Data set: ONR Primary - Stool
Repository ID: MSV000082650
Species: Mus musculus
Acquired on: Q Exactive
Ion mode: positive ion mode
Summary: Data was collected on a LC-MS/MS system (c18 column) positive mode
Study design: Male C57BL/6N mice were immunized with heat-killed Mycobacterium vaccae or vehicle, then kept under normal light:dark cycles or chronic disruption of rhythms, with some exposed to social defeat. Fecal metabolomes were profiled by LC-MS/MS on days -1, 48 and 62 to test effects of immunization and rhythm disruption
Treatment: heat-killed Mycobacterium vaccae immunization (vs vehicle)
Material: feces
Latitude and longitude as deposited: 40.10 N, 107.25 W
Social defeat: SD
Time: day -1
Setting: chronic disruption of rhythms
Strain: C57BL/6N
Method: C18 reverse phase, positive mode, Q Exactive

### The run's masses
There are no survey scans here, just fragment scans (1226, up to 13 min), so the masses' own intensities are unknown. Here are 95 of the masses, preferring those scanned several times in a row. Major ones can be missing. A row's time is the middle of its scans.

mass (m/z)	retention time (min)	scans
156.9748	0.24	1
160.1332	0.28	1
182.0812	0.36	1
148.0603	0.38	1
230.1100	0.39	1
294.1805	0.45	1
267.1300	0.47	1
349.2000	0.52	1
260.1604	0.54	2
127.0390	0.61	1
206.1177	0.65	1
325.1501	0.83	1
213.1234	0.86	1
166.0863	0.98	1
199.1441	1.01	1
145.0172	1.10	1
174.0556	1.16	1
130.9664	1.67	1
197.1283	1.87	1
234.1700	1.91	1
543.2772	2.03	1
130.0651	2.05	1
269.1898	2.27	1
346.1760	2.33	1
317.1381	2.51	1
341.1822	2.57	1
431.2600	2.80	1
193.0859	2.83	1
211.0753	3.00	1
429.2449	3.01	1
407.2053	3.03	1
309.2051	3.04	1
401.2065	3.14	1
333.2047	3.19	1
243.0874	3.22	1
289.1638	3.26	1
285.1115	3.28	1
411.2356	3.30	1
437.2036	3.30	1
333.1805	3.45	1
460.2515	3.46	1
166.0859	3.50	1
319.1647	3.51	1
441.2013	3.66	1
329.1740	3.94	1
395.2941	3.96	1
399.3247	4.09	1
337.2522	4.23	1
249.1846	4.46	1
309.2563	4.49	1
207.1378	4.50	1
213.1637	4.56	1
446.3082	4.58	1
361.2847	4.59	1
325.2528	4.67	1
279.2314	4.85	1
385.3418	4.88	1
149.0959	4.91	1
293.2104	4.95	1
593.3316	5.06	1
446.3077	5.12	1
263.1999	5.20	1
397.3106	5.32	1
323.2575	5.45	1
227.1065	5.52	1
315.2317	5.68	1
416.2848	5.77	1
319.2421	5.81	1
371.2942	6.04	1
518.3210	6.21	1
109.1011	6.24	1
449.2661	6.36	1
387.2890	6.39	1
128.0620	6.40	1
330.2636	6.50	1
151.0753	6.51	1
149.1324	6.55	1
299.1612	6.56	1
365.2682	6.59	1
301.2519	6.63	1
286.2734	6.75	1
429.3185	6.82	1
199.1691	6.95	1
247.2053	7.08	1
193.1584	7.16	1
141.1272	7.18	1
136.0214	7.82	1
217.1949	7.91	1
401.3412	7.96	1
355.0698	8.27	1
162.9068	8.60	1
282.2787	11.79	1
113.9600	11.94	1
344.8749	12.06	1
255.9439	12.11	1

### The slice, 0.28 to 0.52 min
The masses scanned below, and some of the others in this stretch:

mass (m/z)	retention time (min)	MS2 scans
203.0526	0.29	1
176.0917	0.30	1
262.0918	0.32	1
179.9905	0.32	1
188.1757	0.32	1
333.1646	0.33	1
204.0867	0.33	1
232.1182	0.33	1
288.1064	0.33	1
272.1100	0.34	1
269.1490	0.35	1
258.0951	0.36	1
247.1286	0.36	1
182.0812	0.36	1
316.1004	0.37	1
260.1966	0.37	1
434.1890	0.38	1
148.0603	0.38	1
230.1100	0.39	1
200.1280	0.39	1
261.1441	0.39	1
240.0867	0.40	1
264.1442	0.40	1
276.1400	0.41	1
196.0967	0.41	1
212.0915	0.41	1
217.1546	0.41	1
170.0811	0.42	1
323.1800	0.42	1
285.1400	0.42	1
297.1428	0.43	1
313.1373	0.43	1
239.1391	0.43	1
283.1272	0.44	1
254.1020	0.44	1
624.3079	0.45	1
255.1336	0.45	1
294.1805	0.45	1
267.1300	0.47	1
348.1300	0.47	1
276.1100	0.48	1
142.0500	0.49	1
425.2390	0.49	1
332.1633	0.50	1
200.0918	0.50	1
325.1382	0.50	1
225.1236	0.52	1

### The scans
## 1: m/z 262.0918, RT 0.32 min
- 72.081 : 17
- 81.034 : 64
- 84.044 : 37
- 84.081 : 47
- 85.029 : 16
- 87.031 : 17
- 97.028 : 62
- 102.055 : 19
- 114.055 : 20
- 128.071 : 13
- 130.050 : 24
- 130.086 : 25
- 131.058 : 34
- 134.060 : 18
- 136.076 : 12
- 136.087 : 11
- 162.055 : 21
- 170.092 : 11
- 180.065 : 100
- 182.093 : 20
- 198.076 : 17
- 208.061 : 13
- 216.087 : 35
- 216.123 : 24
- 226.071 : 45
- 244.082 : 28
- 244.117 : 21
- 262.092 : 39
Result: Ion formula C10H16NO7+; adduct and structure open. (p = 0.94).
Peak assignments: 72.081: C4H10N+; 81.034: C5H5O+; 84.044: C4H6NO+; 84.081: C5H10N+; 85.029: C4H5O2+; 97.028: C5H5O2+; 102.055: C4H8NO2+; 114.055: C5H8NO2+; 128.071: C6H10NO2+; 130.050: C5H8NO3+; 130.086: C6H12NO2+; 134.060: C8H8NO+; 136.076: C8H10NO+; 162.055: C9H8NO2+; 180.065: C9H10NO3+; 198.076: C9H12NO4+ (loss of CH2O2 + H2O); 208.061: C10H10NO4+ (loss of 3 H2O); 216.087: C9H14NO5+ (loss of CH2O2); 226.071: C10H12NO5+ (loss of 2 H2O); 244.082: C10H14NO6+ (loss of H2O); 262.092: C10H16NO7+ (precursor)

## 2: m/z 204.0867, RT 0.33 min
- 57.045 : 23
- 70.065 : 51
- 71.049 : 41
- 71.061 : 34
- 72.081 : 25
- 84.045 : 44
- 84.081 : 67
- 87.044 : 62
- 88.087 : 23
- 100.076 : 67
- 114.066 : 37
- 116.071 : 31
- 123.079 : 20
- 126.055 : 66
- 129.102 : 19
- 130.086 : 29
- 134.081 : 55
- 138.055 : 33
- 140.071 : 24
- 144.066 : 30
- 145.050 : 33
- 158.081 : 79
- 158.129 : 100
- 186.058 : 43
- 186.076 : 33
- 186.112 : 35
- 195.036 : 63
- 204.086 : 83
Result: Likely formula C8H13NO5 ([M+H]+, ion C8H14NO5+). (p = 0.84).
Peak assignments: 70.065: C4H8N+; 71.049: C4H7O+; 72.081: C4H10N+; 84.045: C4H6NO+; 84.081: C5H10N+; 87.044: C4H7O2+; 100.076: C5H10NO+; 116.071: C5H10NO2+ (loss of C3H4O3); 126.055: C6H8NO2+ (loss of C2H6O3); 130.086: C6H12NO2+ (loss of C2H2O3); 134.081: C5H12NO3+ (loss of C3H2O2); 138.055: C7H8NO2+; 140.071: C7H10NO2+ (loss of CH2O2 + H2O); 144.066: C6H10NO3+ (loss of C2H4O2); 145.050: C6H9O4+ (loss of C2H5NO); 158.081: C7H12NO3+ (loss of CH2O2); 186.076: C8H12NO4+ (loss of H2O); 204.086: C8H14NO5+ (precursor)

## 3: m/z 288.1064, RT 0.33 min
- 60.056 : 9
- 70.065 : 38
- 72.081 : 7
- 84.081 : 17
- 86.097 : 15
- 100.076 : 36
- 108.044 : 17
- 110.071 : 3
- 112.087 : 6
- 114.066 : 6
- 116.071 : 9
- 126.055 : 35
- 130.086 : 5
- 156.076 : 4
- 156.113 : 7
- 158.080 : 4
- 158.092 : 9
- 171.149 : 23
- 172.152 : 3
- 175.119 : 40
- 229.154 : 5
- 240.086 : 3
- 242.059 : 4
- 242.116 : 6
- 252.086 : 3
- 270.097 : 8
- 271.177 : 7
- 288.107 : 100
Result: Mass differences fit H2O to 270.097, C6H10O5 to 126.055, C6H12O6 to 108.044. Low-mass fragments fit 158.092 C6H12N3O2+, 156.113 C7H14N3O+, 156.076 C6H10N3O2+, 126.055 C6H8NO2+, 116.071 C5H10NO2+, 114.066 C4H8N3O+, 112.087 C5H10N3+, 110.071 C5H8N3+, 108.044 C6H6NO+, 100.076 C5H10NO+, 86.097 C5H12N+, 84.081 C5H10N+, 72.081 C4H10N+, 70.065 C4H8N+. Commonly read as 86.097 (leucine or isoleucine immonium), 84.081 (lysine or pipecolate immonium), 70.065 (proline immonium), though other structures fit. No formula scored well. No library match.

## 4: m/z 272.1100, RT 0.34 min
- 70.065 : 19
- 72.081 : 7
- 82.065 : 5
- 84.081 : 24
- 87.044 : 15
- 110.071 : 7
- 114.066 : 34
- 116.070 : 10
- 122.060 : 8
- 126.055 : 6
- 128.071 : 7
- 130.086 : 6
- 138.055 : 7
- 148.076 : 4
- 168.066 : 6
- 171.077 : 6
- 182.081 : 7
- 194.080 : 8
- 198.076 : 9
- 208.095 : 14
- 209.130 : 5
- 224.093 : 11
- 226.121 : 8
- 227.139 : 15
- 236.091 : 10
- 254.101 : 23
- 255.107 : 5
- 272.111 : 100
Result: Ion formula C10H19NNaO6+; adduct and structure open. Another ion of the same compound would help confirm this. (p = 0.91).
Peak assignments: 70.065: C4H8N+; 72.081: C4H10N+; 82.065: C5H8N+; 84.081: C5H10N+; 87.044: C4H7O2+; 122.060: C7H8NO+; 126.055: C6H8NO2+; 128.071: C6H10NO2+; 130.086: C6H12NO2+; 138.055: C7H8NO2+; 148.076: C9H10NO+; 168.066: C8H10NO3+; 182.081: C9H12NO3+; 198.076: C9H12NO4+; 208.095: C9H15NNaO3+ (loss of CH2O2 + H2O); 272.111: C10H19NNaO6+ (precursor)

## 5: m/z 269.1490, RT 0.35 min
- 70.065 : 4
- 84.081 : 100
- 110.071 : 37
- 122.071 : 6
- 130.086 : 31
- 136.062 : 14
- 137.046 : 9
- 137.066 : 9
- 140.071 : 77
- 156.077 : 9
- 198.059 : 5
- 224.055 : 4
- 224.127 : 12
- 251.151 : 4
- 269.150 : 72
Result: Tentative composition C13H21N2O4+. Another ion of the same compound would help confirm this. (p = 0.70).
Peak assignments: 70.065: C4H8N+; 84.081: C5H10N+; 130.086: C6H12NO2+; 140.071: C7H10NO2+; 224.127: C12H18NO3+ (loss of CH3NO); 269.150: C13H21N2O4+ (precursor)

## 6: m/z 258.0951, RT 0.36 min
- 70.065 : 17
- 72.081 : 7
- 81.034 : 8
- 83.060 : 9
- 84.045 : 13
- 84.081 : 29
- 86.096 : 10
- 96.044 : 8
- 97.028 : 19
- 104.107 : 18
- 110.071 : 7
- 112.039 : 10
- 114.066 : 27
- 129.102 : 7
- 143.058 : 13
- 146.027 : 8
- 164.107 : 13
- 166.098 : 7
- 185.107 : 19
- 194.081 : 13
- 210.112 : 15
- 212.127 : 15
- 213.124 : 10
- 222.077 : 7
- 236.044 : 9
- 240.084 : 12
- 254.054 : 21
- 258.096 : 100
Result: Tentative composition C9H17NNaO6+. Another ion of the same compound would help confirm this.

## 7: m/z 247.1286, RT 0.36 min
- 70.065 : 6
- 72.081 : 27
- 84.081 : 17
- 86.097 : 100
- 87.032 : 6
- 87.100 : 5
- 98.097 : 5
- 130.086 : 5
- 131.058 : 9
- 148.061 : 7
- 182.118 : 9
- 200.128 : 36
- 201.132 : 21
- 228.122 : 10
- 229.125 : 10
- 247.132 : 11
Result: Tentatively aspartylleucine, CC(C)CC(NC(=O)C(N)CC(=O)O)C(=O)O or a related isomer (C10H18N2O5, [M+H]+). (p = 0.57).
Peak assignments: 70.065: C4H8N+; 72.081: C4H10N+; 84.081: C5H10N+; 86.097: C5H12N+; 98.097: C6H12N+; 130.086: C6H12NO2+; 148.061: C5H10NO4+ (loss of C5H9NO)

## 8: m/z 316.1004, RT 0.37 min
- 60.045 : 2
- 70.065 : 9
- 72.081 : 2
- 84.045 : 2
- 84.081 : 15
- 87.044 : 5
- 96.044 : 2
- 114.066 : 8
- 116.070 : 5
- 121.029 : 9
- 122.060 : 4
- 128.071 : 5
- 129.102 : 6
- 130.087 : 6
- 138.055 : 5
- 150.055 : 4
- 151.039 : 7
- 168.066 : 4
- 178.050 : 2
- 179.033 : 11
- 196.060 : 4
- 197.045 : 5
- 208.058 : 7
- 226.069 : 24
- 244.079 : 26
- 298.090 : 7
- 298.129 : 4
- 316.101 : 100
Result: [M+Na]+ of C11H19NO8; best candidate, uncertain: N-Acetylmuramic Acid, CC(=O)NC1C(O)OC(CO)C(O)C1OC(C)C(=O)O. (p = 0.64).
Chance of each structure for C11H19NO8 [M+Na]+: N-Acetylmuramic Acid, CC(=O)NC1C(O)OC(CO)C(O)C1OC(C)C(=O)O, p=77%; none of these, p=23%
Peak assignments: 60.045: C2H6NO+; 70.065: C4H8N+; 72.081: C4H10N+; 84.045: C4H6NO+; 84.081: C5H10N+; 87.044: C4H7O2+; 96.044: C5H6NO+; 116.070: C5H10NO2+; 121.029: C7H5O2+; 122.060: C7H8NO+; 128.071: C6H10NO2+; 130.087: C6H12NO2+; 138.055: C7H8NO2+; 150.055: C8H8NO2+; 151.039: C8H7O3+; 168.066: C8H10NO3+; 178.050: C9H8NO3+; 179.033: C9H7O4+; 196.060: C9H10NO4+; 197.045: C9H9O5+; 208.058: C8H11NNaO4+; 226.069: C8H13NNaO5+ (loss of C3H6O3); 244.079: C8H15NNaO6+ (loss of C3H4O2); 298.090: C11H17NNaO7+ (loss of H2O); 316.101: C11H19NNaO8+ (precursor)

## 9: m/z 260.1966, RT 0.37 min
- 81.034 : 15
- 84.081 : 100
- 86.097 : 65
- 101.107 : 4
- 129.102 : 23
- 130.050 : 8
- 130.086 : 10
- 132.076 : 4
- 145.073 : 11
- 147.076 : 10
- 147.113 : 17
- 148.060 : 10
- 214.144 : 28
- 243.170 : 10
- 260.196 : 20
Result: Tentatively H-Lys-Leu-OH, CC(C)CC(NC(=O)C(N)CCCCN)C(=O)O or a related isomer (C12H25N3O3, [M+H]+). (p = 0.65). Class: Carboxylic acids and derivatives.
Peak assignments: 81.034: C5H5O+; 84.081: C5H10N+; 86.097: C5H12N+; 101.107: C5H13N2+; 129.102: C6H13N2O+; 130.050: C5H8NO3+; 130.086: C6H12NO2+; 132.076: C4H10N3O2+; 147.076: C5H11N2O3+; 147.113: C6H15N2O2+; 214.144: C11H20NO3+ (loss of CH6N2); 243.170: C12H23N2O3+ (loss of NH3); 260.196: C12H26N3O3+ (precursor)

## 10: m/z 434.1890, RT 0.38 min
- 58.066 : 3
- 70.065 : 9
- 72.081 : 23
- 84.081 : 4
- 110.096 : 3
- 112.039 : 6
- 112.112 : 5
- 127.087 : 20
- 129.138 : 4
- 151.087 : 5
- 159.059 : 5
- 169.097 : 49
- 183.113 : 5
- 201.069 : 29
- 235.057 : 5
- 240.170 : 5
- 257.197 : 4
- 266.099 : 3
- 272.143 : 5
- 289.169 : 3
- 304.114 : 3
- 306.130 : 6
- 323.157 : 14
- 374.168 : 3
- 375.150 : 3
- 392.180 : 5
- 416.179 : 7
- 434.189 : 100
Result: Likely formula C17H31N5O4S2 ([M+H]+, ion C17H32N5O4S2+). (p = 0.87).
Peak assignments: 58.066: C3H8N+; 70.065: C4H8N+; 72.081: C4H10N+; 84.081: C5H10N+; 110.096: C7H12N+; 112.039: C5H6NO2+; 112.112: C7H14N+; 127.087: C6H11N2O+; 129.138: C7H17N2+; 151.087: C8H11N2O+; 159.059: C6H11N2OS+; 169.097: C8H13N2O2+; 183.113: C9H15N2O2+; 240.170: C12H22N3O2+; 257.197: C12H25N4O2+; 266.099: C9H20N3O2S2+; 272.143: C12H22N3O2S+; 289.169: C12H25N4O2S+; 304.114: C12H22N3O2S2+; 306.130: C12H24N3O2S2+; 323.157: C12H27N4O2S2+; 374.168: C15H28N5O2S2+ (loss of C2H4O2); 392.180: C15H30N5O3S2+ (loss of C2H2O); 416.179: C17H30N5O3S2+ (loss of H2O); 434.189: C17H32N5O4S2+ (precursor)

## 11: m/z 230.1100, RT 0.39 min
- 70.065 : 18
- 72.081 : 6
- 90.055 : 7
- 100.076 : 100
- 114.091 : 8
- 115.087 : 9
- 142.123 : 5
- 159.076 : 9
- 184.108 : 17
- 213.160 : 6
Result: Low-mass fragments fit 115.087 C5H11N2O+, 100.076 C5H10NO+, 90.055 C3H8NO2+, 72.081 C4H10N+, 70.065 C4H8N+. Commonly read as 70.065 (proline immonium), though other structures fit. No formula scored well. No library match.

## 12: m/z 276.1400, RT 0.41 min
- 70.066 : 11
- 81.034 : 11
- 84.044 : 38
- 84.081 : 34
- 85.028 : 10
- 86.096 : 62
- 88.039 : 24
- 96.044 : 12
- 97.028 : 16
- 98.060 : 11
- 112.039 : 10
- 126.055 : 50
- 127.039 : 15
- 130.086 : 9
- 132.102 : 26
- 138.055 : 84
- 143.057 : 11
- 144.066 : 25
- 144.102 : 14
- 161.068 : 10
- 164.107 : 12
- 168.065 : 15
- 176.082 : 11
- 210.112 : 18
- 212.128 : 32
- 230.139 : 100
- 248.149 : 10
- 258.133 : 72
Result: Low-mass fragments fit 164.107 C10H14NO+, 132.102 C6H14NO2+, 98.060 C5H8NO+, 96.044 C5H6NO+, 86.096 C5H12N+, 84.081 C5H10N+, 84.044 C4H6NO+, 81.034 C5H5O+, 70.066 C4H8N+. Commonly read as 86.096 (leucine or isoleucine immonium), 84.081 (lysine or pipecolate immonium), 84.044 (glutamate or glutamine fragment), though other structures fit. No formula scored well. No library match.

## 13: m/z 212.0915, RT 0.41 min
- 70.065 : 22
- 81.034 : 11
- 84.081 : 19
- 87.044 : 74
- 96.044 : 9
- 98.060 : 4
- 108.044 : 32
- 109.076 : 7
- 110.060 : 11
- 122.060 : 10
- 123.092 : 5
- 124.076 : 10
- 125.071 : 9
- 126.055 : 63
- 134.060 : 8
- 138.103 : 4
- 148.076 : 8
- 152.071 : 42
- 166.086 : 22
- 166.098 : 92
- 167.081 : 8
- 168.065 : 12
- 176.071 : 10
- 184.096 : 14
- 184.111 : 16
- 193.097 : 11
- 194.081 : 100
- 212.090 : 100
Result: Mass differences fit H2O to 194.081, CO to 184.096, CH2O2 to 166.086, C2H4O2 to 152.071. Low-mass fragments fit 168.065 C8H10NO3+, 167.081 C8H11N2O2+, 166.098 C8H12N3O+, 152.071 C8H10NO2+, 126.055 C6H8NO2+, 124.076 C7H10NO+, 110.060 C6H8NO+, 109.076 C6H9N2+, 108.044 C6H6NO+, 96.044 C5H6NO+, 87.044 C4H7O2+, 84.081 C5H10N+, 81.034 C5H5O+, 70.065 C4H8N+. Commonly read as 84.081 (lysine or pipecolate immonium), 70.065 (proline immonium), though other structures fit. No formula scored well. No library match.

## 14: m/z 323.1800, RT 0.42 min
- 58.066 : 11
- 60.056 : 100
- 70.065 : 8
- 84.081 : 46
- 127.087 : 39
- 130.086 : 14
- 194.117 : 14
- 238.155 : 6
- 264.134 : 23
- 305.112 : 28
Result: Low-mass fragments fit 130.086 C6H12NO2+, 127.087 C6H11N2O+, 84.081 C5H10N+, 70.065 C4H8N+, 58.066 C3H8N+. Commonly read as 84.081 (lysine or pipecolate immonium), though other structures fit. No formula scored well. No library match.

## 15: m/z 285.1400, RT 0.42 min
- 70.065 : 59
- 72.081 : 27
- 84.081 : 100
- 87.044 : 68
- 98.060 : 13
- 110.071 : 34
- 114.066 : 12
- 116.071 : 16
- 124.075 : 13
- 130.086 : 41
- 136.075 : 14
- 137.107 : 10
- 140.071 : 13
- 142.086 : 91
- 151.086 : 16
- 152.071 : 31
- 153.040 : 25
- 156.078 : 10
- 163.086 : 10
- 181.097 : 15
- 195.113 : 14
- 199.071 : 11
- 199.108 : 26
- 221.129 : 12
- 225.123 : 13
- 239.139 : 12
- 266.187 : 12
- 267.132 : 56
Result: Low-mass fragments fit 140.071 C7H10NO2+, 130.086 C6H12NO2+, 110.071 C5H8N3+, 98.060 C5H8NO+, 84.081 C5H10N+, 72.081 C4H10N+, 70.065 C4H8N+. Commonly read as 110.071 (histidine immonium), 84.081 (lysine or pipecolate immonium), 70.065 (proline immonium), though other structures fit. No formula scored well. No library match.

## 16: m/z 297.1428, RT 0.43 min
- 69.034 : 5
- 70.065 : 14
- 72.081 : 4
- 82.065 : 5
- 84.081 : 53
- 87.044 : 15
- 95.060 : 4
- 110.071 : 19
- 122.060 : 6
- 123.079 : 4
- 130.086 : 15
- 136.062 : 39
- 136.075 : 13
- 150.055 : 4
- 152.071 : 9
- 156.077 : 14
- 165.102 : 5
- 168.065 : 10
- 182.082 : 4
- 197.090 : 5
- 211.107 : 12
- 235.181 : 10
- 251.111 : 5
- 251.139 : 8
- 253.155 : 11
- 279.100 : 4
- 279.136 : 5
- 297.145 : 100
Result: Tentative composition C14H21N2O5+. (p = 0.61).
Peak assignments: 69.034: C4H5O+; 70.065: C4H8N+; 72.081: C4H10N+; 82.065: C5H8N+; 84.081: C5H10N+; 87.044: C4H7O2+; 95.060: C5H7N2+; 122.060: C7H8NO+; 130.086: C6H12NO2+; 136.075: C8H10NO+; 150.055: C8H8NO2+; 152.071: C8H10NO2+; 165.102: C9H13N2O+; 168.065: C8H10NO3+; 182.082: C9H12NO3+; 211.107: C10H15N2O3+ (loss of C4H6O2); 251.139: C13H19N2O3+ (loss of CH2O2); 253.155: C13H21N2O3+ (loss of CO2); 297.145: C14H21N2O5+ (precursor)

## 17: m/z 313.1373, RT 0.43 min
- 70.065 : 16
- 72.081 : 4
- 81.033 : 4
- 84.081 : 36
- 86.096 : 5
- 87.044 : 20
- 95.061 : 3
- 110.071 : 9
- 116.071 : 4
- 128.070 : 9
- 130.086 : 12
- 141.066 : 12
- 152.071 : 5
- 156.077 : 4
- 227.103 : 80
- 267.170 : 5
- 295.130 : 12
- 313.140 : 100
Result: Tentative composition C14H21N2O6+. (p = 0.64).
Peak assignments: 70.065: C4H8N+; 72.081: C4H10N+; 81.033: C5H5O+; 84.081: C5H10N+; 86.096: C5H12N+; 87.044: C4H7O2+; 95.061: C5H7N2+; 116.071: C5H10NO2+; 128.070: C6H10NO2+; 130.086: C6H12NO2+; 141.066: C6H9N2O2+; 152.071: C8H10NO2+; 227.103: C10H15N2O4+ (loss of C4H6O2); 295.130: C14H19N2O5+ (loss of H2O); 313.140: C14H21N2O6+ (precursor)

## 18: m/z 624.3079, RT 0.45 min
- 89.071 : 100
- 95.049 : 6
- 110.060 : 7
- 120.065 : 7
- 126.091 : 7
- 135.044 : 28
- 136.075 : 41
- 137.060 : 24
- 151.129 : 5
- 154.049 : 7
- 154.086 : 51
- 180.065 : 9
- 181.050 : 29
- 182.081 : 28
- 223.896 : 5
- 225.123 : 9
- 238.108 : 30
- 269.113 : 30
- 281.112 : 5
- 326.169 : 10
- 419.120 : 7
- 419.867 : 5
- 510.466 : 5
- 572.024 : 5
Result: Low-mass fragments fit 154.086 C8H12NO2+, 126.091 C7H12NO+, 120.065 C4H10NO3+, 110.060 C6H8NO+, 95.049 C6H7O+, 89.071 C3H9N2O+. No formula scored well. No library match.

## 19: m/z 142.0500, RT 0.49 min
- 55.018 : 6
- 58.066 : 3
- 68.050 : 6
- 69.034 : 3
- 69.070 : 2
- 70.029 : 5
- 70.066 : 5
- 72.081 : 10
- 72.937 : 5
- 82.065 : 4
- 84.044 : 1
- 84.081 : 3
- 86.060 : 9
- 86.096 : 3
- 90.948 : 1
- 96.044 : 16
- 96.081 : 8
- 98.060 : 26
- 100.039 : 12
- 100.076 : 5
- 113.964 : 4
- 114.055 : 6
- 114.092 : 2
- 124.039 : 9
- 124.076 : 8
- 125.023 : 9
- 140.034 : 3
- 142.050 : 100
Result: Ion formula C6H8NO3+; adduct and structure open. (p = 0.97).
Peak assignments: 55.018: C3H3O+ (loss of C3H5NO2); 58.066: C3H8N+ (loss of C3O3); 68.050: C4H6N+ (loss of C2H2O3); 69.034: C4H5O+ (loss of C2H3NO2); 70.029: C3H4NO+ (loss of C3H4O2); 70.066: C4H8N+ (loss of C2O3); 84.044: C4H6NO+ (loss of C2H2O2); 86.060: C4H8NO+ (loss of C2O2); 96.044: C5H6NO+ (loss of CH2O2); 98.060: C5H8NO+ (loss of CO2); 100.039: C4H6NO2+ (loss of C2H2O); 114.055: C5H8NO2+ (loss of CO); 124.039: C6H6NO2+ (loss of H2O); 125.023: C6H5O3+ (loss of NH3); 142.050: C6H8NO3+ (precursor)

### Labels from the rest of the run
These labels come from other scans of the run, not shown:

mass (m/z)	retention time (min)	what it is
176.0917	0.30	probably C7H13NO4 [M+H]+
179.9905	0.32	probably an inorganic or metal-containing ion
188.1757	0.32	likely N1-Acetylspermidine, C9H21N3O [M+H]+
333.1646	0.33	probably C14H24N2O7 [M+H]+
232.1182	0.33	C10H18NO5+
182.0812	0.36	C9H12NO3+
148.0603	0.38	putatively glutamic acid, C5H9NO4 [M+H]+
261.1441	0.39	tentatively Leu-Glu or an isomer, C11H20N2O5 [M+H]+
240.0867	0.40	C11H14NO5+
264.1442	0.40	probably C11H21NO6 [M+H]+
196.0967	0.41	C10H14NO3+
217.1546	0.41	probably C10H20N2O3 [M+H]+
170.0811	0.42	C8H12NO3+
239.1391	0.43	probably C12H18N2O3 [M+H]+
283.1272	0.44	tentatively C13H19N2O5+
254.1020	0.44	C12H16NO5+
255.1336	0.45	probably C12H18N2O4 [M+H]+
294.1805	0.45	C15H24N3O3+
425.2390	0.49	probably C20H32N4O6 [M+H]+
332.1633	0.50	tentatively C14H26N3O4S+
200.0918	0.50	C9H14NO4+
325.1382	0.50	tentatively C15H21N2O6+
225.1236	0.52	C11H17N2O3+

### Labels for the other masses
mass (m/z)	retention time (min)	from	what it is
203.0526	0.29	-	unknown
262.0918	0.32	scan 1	C10H16NO7+
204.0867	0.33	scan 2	probably C8H13NO5 [M+H]+
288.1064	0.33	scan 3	unknown
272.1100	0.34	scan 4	probably C10H19NNaO6+
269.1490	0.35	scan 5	tentatively C13H21N2O4+
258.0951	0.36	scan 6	tentatively C9H17NNaO6+
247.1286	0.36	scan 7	tentatively aspartylleucine or an isomer, C10H18N2O5 [M+H]+
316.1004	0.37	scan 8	tentatively N-Acetylmuramic Acid, C11H19NO8 [M+Na]+
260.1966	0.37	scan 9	tentatively H-Lys-Leu-OH or an isomer, C12H25N3O3 [M+H]+
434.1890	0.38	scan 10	probably C17H31N5O4S2 [M+H]+
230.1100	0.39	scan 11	unknown
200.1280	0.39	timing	probably [M+H-NH3]+ of the molecule that gives 217.1546 (C10H20N2O3)
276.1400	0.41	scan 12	unknown
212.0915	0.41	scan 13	unknown
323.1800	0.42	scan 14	unknown
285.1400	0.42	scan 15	unknown
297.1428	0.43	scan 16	tentatively C14H21N2O5+
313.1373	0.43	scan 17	tentatively C14H21N2O6+
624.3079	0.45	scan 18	unknown
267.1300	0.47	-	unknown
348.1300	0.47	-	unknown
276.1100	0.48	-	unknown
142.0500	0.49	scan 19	C6H8NO3+

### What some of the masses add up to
- At 0.41 min, 2 masses probably come from one molecule, C10H20N2O3: 217.1546 [M+H]+ and 200.1280 [M+H-NH3]+.